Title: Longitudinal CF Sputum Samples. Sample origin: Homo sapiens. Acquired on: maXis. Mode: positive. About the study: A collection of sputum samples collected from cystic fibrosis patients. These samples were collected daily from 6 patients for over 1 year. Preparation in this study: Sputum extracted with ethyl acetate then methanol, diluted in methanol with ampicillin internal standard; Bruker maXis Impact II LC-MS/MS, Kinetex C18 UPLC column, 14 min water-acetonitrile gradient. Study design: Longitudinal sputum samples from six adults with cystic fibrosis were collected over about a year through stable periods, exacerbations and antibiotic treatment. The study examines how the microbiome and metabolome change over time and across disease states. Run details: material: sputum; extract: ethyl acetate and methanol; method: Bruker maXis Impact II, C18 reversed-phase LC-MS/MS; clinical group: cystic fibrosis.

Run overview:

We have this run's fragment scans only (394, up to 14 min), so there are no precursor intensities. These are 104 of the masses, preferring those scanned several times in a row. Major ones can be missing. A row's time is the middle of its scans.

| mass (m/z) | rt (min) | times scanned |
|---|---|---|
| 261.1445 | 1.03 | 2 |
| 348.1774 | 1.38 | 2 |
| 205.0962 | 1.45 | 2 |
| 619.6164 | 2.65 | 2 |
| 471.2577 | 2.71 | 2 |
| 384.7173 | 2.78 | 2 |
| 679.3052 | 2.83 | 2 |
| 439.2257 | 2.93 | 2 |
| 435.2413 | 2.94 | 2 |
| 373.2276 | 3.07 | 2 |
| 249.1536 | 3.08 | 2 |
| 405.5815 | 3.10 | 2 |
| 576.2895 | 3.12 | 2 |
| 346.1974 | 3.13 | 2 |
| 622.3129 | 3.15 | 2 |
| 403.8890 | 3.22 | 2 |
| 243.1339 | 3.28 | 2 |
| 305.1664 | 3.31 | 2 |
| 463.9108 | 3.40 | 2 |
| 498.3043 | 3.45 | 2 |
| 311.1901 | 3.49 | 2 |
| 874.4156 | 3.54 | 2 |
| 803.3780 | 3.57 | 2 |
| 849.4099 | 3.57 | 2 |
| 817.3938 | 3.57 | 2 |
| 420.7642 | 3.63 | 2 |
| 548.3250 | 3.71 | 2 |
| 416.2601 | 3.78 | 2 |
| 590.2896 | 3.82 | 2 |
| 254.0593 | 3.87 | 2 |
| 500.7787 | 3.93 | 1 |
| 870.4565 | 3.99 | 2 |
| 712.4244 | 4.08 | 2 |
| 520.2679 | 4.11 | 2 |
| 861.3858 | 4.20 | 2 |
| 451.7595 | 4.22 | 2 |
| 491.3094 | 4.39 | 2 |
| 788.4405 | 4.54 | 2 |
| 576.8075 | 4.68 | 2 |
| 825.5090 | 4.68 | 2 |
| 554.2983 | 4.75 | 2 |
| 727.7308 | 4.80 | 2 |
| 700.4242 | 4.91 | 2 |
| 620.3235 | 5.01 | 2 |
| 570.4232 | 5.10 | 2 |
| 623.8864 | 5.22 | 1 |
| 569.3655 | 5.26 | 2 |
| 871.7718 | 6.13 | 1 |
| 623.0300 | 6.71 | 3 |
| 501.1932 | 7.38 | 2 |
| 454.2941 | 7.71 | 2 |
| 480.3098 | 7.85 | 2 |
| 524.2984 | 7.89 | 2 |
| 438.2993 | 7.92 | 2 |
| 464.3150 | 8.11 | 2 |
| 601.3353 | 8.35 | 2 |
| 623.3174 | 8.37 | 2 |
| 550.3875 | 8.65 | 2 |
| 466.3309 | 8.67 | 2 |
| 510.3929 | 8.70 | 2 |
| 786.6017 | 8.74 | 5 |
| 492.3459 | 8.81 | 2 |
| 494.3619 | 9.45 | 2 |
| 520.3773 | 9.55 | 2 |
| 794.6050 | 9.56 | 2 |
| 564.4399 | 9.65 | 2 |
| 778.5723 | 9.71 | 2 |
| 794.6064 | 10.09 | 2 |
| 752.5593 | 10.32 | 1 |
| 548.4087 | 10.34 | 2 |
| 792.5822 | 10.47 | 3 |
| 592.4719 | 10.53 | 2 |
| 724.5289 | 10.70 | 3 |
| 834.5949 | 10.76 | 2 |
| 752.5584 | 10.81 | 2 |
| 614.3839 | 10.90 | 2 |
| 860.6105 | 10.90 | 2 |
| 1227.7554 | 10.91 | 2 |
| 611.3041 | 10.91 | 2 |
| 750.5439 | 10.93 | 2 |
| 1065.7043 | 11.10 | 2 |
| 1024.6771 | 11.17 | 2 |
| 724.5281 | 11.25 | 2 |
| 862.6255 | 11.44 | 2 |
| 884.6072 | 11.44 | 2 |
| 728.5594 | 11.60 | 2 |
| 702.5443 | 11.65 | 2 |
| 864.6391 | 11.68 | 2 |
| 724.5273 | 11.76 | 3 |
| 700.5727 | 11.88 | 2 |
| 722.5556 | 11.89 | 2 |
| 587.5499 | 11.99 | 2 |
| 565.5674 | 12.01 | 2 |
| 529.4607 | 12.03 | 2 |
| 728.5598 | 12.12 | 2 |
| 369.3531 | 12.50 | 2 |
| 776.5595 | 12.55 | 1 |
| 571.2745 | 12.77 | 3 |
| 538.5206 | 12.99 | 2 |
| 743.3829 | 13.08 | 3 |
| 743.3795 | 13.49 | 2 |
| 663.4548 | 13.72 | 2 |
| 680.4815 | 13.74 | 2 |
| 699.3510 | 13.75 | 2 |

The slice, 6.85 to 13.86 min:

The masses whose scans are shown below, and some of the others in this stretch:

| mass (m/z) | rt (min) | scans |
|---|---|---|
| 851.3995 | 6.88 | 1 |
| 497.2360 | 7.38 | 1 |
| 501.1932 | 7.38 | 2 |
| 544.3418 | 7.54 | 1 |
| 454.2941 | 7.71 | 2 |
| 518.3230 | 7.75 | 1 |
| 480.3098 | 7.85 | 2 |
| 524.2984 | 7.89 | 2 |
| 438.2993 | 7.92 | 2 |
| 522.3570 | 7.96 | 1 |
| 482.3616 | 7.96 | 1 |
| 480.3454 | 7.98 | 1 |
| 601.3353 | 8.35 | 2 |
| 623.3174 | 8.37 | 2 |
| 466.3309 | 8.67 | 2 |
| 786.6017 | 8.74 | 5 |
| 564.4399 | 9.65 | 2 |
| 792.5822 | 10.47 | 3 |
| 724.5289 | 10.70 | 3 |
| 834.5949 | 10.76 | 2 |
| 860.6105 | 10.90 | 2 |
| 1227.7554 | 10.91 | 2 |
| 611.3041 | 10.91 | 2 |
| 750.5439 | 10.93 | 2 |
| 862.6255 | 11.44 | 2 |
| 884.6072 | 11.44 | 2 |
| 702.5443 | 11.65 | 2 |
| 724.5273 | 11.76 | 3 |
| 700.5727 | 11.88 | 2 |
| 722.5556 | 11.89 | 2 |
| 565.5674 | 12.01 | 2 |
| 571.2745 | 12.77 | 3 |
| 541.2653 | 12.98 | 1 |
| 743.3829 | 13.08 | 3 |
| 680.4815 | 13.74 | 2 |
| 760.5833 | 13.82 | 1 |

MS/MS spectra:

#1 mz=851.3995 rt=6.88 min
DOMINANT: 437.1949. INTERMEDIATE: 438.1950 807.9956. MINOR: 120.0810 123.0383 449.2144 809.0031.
Best ion formula, uncertain: C48H60NaO12+.
Annotated peaks: 437.1949: C26H29O6+

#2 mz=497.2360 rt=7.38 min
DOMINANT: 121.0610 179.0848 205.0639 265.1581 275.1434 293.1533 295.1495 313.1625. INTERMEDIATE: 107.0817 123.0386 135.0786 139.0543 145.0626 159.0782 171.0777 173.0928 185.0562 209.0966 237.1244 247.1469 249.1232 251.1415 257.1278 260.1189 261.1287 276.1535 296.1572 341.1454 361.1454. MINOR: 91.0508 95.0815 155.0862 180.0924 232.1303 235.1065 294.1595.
By mass alone: 107.0817 C3H11N2O2+.

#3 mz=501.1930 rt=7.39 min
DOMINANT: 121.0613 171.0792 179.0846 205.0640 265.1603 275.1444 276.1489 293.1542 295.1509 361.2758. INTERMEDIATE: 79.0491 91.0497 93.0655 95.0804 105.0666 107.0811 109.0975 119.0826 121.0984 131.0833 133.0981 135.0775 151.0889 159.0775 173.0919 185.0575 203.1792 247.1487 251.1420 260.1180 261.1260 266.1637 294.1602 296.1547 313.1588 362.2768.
[M+H]+ of C25H31F3O5S, probably Fluticasone propionate, CCC(=O)OC1(C(=O)SCF)C(C)CC2C3CC(F)C4=CC(=O)C=CC4(C)C3(F)C(O)CC21C. Likely class: Steroids and steroid derivatives.
Structure candidates for C25H31F3O5S [M+H]+, most likely first: Fluticasone propionate, CCC(=O)OC1(C(=O)SCF)C(C)CC2C3CC(F)C4=CC(=O)C=CC4(C)C3(F)C(O)CC21C, p=84%; CC1CC2C3CC(F)C4=CC(=O)C=CC4(C)C3(F)C(O)CC2(C)C1(CC(=O)CO)C(=O)SCF, p=4%; other, p=12%
Annotated peaks: 171.0792: C12H11O+; 179.0846: C14H11+; 185.0575: C10H8F3+; 205.0640: C15H9O+; 251.1420: C18H19O+; 260.1180: C19H16O+•; 261.1260: C19H17O+

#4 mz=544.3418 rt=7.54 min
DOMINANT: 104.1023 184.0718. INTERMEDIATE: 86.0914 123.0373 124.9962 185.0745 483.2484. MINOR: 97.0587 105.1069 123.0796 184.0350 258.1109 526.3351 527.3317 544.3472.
The ion is C28H51NO7P+. Likely class: Glycerophospholipids. A better scan would help confirm this.
Annotated peaks: 258.1109: C15H16NO3+

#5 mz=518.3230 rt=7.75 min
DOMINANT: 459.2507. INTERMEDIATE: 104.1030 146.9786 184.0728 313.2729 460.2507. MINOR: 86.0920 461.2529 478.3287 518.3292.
The ion is C24H50NNaO7P+.

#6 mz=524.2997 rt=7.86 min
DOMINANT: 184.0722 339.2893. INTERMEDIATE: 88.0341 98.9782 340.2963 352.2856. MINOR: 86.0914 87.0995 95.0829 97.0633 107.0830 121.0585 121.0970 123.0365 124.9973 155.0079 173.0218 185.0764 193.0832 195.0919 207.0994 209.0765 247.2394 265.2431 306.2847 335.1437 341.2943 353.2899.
Ion C24H47NO9P+, likely [M+H]+ of C24H46NO9P; structure open. Likely class: Glycerophospholipids. A better scan would help confirm this.
Annotated peaks: 184.0722: C5H15NO4P+; 339.2893: C21H39O3+ loss of C3H8NO6P; 352.2856: C21H38NO3+ loss of C3H9O6P

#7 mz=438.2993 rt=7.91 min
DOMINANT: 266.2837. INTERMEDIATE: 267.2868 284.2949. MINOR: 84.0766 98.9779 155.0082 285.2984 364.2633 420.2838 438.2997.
Tentatively the lipid LPE O-16:1 (C21H44NO6P, [M+H]+). Another ion of the same compound would help confirm this.
Annotated peaks: 266.2837: C18H36N+ loss of C3H9O6P; 284.2949: C18H38NO+ loss of C3H7O5P; 438.2997: precursor

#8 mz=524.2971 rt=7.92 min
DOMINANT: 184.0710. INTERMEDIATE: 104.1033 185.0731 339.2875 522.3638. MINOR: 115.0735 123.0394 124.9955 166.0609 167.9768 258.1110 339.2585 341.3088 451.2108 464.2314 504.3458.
Best ion formula, uncertain: C22H48NNaO9P+. Another ion of the same compound would help confirm this.

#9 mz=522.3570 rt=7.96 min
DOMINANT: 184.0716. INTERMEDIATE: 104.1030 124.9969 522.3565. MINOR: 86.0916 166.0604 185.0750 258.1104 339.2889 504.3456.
The ion is C26H53NO7P+. A better scan would help confirm this.

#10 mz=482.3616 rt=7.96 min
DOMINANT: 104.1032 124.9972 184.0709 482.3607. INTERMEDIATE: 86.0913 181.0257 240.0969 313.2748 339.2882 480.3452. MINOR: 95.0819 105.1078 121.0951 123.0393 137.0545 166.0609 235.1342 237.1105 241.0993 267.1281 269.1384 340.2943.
Ion C24H53NO6P+, likely [M+H]+ of C24H52NO6P; structure open. Much of the strong signal is not assigned to this ion.

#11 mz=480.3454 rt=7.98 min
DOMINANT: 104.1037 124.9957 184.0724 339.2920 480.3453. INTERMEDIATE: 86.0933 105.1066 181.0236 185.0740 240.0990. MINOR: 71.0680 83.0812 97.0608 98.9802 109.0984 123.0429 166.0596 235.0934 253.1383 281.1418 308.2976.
The ion is C24H51NO6P+. A better scan would help confirm this.

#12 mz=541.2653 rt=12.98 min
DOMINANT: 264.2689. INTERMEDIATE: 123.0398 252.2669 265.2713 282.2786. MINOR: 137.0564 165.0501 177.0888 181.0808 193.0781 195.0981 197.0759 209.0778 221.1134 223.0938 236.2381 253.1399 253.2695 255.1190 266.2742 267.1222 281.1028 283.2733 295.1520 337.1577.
Best ion formula, uncertain: C27H41O11+. This spectrum alone may not be enough to confirm it. Much of the strong signal is not assigned to this ion.

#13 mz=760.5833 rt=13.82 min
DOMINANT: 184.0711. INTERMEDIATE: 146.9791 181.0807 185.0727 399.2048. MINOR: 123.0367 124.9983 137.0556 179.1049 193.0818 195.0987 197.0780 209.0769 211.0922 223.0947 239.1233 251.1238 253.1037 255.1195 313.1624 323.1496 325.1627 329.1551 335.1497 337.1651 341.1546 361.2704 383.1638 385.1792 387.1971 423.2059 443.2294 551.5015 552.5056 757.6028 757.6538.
Best ion formula, uncertain: C42H83NO8P+. A better scan would help confirm this.

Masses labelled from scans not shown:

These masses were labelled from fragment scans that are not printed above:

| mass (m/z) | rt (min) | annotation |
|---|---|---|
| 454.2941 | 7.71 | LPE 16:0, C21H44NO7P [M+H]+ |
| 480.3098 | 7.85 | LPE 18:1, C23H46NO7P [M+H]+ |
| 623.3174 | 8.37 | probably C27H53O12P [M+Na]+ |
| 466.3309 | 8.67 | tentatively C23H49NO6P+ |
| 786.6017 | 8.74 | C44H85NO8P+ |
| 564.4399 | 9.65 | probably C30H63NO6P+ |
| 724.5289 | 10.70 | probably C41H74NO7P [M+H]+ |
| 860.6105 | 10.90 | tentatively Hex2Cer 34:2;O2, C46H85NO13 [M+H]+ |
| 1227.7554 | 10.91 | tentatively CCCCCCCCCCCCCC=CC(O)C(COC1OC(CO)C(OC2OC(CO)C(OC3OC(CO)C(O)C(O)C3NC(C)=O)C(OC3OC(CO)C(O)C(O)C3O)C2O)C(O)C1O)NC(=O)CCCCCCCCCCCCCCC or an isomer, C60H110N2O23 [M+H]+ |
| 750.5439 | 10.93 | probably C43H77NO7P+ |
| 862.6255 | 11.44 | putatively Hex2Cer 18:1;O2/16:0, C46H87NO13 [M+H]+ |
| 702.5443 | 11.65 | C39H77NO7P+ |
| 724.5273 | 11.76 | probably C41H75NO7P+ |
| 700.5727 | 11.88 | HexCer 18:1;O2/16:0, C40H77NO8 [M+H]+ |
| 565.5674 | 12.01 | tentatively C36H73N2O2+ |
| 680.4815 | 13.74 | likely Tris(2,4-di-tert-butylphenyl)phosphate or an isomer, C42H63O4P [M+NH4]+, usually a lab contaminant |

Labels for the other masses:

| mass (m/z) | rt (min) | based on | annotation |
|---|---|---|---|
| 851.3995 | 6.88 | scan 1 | tentatively C48H60NaO12+ |
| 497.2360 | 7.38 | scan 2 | unknown |
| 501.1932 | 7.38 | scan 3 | likely Fluticasone propionate, C25H31F3O5S [M+H]+ |
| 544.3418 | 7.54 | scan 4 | probably C28H51NO7P+ |
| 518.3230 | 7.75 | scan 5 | probably C24H50NNaO7P+ |
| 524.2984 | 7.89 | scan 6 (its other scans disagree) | probably C24H46NO9P [M+H]+ |
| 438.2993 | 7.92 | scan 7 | tentatively LPE O-16:1, C21H44NO6P [M+H]+ |
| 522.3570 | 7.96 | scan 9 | probably C26H53NO7P+ |
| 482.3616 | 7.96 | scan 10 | probably C24H52NO6P [M+H]+ (the spectrum may be mixed) |
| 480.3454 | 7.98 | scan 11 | probably C24H51NO6P+ |
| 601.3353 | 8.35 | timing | probably [M+H]+ of the molecule that gives 623.3174 (C27H53O12P) |
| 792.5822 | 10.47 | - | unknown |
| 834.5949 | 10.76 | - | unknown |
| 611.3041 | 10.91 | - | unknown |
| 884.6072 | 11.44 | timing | probably [M+Na]+ of the molecule that gives 862.6255 (putatively Hex2Cer 18:1;O2/16:0) |
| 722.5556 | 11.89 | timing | probably [M+Na]+ of the molecule that gives 700.5727 (HexCer 18:1;O2/16:0) |
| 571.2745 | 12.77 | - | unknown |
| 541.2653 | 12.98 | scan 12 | tentatively C27H41O11+ (the spectrum may be mixed) |
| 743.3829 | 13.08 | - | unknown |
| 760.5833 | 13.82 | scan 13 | tentatively C42H83NO8P+ |

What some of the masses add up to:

- At 8.37 min, 2 masses probably come from one molecule, C27H53O12P: 623.3174 [M+Na]+ and 601.3353 [M+H]+.
- At 11.44 min, 2 masses probably come from one molecule, putatively Hex2Cer 18:1;O2/16:0 (C46H87NO13): 862.6255 [M+H]+ and 884.6072 [M+Na]+.
- At 11.88 min, 2 masses probably come from one molecule, HexCer 18:1;O2/16:0 (C40H77NO8): 700.5727 [M+H]+ and 722.5556 [M+Na]+.